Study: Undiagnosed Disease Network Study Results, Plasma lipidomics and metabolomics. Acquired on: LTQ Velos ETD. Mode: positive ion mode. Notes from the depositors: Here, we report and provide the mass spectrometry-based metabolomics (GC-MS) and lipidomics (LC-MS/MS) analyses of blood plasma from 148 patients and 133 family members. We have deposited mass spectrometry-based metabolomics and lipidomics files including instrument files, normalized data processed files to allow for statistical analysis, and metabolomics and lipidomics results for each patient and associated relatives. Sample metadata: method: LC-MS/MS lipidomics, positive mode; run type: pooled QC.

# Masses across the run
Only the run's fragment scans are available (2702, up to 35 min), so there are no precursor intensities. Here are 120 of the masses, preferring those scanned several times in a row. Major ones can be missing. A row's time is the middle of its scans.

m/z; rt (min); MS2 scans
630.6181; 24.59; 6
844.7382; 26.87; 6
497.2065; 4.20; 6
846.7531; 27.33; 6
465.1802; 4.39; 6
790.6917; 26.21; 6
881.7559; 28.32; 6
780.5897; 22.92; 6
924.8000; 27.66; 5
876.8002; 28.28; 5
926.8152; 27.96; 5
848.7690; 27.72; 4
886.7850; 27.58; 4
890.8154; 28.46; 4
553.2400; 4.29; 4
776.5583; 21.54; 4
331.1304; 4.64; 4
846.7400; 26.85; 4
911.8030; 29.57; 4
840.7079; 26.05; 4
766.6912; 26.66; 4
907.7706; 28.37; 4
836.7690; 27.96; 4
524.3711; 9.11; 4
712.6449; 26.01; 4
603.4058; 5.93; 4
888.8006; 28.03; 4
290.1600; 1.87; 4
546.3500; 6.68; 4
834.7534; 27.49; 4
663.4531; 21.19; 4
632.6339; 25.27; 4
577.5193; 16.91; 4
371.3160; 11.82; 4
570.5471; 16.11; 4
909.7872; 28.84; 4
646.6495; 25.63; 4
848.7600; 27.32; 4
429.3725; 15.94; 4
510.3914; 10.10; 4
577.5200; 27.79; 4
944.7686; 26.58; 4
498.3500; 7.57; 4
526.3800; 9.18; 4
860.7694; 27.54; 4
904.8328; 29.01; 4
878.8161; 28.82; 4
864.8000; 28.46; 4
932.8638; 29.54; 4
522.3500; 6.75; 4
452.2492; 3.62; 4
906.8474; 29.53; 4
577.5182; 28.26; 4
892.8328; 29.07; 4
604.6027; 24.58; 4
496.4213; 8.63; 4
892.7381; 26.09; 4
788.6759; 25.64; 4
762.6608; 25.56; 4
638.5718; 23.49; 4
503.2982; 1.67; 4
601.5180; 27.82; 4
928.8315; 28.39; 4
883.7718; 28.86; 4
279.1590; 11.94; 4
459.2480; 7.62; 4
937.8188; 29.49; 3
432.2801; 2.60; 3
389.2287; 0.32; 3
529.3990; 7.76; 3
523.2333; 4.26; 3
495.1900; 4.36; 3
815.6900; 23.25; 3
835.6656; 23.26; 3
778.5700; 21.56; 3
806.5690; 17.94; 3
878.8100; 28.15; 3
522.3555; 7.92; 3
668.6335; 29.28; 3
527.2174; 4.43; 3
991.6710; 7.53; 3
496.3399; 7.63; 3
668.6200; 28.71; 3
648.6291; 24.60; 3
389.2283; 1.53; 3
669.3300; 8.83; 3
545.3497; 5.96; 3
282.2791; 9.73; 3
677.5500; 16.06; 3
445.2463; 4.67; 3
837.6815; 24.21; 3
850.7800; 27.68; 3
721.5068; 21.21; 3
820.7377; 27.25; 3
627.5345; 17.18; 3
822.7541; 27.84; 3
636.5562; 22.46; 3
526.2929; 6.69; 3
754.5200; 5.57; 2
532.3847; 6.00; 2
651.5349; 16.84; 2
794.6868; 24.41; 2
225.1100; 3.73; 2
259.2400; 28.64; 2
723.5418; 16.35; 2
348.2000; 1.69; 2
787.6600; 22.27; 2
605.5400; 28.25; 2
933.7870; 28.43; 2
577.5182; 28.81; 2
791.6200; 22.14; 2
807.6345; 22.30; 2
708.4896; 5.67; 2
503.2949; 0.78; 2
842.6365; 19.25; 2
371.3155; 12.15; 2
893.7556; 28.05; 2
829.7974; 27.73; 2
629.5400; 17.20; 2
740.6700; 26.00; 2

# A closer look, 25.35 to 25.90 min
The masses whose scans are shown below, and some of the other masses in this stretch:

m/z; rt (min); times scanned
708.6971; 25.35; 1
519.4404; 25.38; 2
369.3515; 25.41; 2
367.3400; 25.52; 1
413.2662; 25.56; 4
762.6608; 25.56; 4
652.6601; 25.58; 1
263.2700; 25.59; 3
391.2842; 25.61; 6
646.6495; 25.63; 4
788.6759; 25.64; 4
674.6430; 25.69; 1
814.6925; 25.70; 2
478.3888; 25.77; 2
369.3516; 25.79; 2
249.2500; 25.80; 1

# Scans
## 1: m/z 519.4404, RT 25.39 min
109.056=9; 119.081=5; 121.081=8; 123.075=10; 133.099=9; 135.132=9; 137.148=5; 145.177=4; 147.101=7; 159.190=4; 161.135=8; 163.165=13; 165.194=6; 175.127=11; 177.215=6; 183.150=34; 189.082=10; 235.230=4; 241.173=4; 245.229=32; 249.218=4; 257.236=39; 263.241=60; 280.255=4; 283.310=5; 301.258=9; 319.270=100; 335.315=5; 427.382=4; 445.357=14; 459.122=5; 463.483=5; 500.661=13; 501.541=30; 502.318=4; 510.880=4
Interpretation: Best ion formula, uncertain: C33H59O4+. Some main peaks are unassigned, so the spectrum may be mixed.

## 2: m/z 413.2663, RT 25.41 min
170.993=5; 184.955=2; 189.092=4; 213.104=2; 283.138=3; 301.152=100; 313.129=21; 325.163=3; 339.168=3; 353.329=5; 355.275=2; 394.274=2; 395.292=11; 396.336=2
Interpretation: Best ion formula, uncertain: C24H38NaO4+. A better scan would help confirm this.

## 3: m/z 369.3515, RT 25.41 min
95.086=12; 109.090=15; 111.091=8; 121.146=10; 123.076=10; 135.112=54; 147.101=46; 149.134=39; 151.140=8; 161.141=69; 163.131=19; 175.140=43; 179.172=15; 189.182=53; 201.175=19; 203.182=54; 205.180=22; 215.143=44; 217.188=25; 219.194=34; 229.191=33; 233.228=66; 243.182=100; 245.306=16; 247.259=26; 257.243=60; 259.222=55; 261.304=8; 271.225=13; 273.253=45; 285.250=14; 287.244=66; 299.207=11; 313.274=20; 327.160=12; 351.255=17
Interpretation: Ion formula C27H45+; adduct and structure open. A better scan would help confirm this. Some main peaks are unassigned, so the spectrum may be mixed.

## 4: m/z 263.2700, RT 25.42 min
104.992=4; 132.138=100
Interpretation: Best ion formula, uncertain: C14H35N2O2+. Confidence 0.74.
Peak assignments: 132.138 C7H18NO+ loss of C7H17NO

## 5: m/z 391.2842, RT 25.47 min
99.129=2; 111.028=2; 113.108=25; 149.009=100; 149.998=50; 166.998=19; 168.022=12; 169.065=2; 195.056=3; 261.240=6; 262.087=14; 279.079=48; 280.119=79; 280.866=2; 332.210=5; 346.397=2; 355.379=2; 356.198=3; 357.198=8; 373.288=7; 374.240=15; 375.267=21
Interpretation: Best ion formula, uncertain: C24H39O4+. A better scan would help confirm this. Some main peaks are unassigned, so the spectrum may be mixed.

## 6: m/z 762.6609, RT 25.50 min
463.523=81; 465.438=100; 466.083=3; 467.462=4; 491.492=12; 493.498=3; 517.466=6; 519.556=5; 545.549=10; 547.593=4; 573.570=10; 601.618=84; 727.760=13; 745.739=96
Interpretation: Ion formula C47H88NO6+; adduct and structure open. A better scan would help confirm this.

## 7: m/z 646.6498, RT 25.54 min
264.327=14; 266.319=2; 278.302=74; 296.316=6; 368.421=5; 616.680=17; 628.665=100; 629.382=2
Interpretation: Ion formula C43H84NO2+; adduct and structure open. A better scan would help confirm this. Some main peaks are unassigned, so the spectrum may be mixed.

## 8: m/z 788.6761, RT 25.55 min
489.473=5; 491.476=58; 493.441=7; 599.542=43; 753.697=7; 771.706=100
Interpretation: Best ion formula, uncertain: C49H90NO6+. A better scan would help confirm this. Some main peaks are unassigned, so the spectrum may be mixed.

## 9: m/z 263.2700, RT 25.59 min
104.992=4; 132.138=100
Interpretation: Best ion formula, uncertain: C14H35N2O2+. Confidence 0.74.
Peak assignments: 132.138 C7H18NO+ loss of C7H17NO

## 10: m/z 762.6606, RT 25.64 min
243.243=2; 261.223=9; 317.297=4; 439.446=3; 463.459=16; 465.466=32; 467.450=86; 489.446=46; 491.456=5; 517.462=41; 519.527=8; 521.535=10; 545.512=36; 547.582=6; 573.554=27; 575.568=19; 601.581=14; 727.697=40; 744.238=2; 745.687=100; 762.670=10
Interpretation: Best ion formula, uncertain: C47H88NO6+. A better scan would help confirm this.

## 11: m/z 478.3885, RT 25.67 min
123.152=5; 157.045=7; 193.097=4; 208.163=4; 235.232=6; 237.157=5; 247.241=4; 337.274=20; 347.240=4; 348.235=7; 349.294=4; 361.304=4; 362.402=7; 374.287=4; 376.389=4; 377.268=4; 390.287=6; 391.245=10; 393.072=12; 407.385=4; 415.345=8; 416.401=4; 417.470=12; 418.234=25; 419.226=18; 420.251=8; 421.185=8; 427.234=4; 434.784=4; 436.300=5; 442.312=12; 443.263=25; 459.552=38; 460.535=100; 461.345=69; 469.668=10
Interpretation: Best ion formula, uncertain: C29H52NO4+. A better scan would help confirm this. Some main peaks are unassigned, so the spectrum may be mixed.

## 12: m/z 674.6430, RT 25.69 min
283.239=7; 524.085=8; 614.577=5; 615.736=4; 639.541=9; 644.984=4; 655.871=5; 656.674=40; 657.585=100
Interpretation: Reads as inorganic or metal-containing ion. Confidence 0.65.

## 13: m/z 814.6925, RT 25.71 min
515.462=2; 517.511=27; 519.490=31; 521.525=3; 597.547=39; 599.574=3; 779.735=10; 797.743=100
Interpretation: Best ion formula, uncertain: C51H92NO6+. A better scan would help confirm this. Some main peaks are unassigned, so the spectrum may be mixed.

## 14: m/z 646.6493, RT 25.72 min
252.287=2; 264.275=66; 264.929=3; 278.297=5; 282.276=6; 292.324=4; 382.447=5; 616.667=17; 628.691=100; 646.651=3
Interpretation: Ion formula C43H84NO2+; adduct and structure open. A better scan would help confirm this. Some main peaks are unassigned, so the spectrum may be mixed.

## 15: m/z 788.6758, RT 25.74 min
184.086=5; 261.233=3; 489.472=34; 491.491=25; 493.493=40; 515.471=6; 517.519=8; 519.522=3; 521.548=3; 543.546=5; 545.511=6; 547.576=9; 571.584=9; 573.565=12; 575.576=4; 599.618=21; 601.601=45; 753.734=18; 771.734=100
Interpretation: Best ion formula, uncertain: C49H90NO6+. Some main peaks are unassigned, so the spectrum may be mixed.

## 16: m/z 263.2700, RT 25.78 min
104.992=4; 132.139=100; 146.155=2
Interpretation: Best ion formula, uncertain: C14H35N2O2+. Confidence 0.74.
Peak assignments: 132.139 C7H18NO+ loss of C7H17NO

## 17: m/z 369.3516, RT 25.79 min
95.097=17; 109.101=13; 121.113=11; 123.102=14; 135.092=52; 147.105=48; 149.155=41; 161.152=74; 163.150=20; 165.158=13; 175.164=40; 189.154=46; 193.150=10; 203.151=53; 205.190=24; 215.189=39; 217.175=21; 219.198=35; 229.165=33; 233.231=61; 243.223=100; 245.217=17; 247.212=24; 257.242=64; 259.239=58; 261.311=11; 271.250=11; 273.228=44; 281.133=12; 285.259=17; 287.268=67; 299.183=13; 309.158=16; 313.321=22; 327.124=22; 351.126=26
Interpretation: Best ion formula, uncertain: C27H45+. A better scan would help confirm this. Some main peaks are unassigned, so the spectrum may be mixed.

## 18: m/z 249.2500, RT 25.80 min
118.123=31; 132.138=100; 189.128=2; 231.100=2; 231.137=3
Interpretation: Unassigned.

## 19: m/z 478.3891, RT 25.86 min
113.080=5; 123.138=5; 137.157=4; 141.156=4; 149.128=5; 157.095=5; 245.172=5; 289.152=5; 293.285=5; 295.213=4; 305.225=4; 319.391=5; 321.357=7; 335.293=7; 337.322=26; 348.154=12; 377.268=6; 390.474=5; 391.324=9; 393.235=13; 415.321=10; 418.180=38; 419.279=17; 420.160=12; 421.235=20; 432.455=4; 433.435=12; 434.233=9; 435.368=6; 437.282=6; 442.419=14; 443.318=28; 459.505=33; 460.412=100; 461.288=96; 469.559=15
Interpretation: Best ion formula, uncertain: C29H52NO4+. A better scan would help confirm this. Some main peaks are unassigned, so the spectrum may be mixed.

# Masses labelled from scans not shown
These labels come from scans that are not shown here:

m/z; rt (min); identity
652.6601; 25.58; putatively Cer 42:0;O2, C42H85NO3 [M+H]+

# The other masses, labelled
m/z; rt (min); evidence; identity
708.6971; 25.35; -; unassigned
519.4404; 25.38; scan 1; tentatively C33H59O4+ (the spectrum may be mixed)
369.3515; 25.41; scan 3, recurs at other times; probably C27H45+ (the spectrum may be mixed) (perhaps background, or a peak's tail)
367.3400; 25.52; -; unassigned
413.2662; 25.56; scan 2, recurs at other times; tentatively C24H38NaO4+ (perhaps background, or a peak's tail)
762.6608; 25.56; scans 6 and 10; probably C47H88NO6+
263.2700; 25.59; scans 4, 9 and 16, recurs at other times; tentatively C14H35N2O2+ (perhaps background, or a peak's tail)
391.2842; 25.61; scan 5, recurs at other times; tentatively C24H39O4+ (the spectrum may be mixed) (perhaps background, or a peak's tail)
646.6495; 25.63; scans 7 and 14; probably C43H84NO2+ (the spectrum may be mixed)
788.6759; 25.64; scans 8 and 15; tentatively C49H90NO6+ (the spectrum may be mixed)
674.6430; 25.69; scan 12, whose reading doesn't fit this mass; unassigned
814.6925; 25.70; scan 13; tentatively C51H92NO6+ (the spectrum may be mixed)
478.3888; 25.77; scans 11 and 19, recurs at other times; tentatively C29H52NO4+ (the spectrum may be mixed) (perhaps background, or a peak's tail)
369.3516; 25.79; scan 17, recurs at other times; tentatively C27H45+ (the spectrum may be mixed) (perhaps background, or a peak's tail)
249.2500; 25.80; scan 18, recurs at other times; unassigned (perhaps background, or a peak's tail)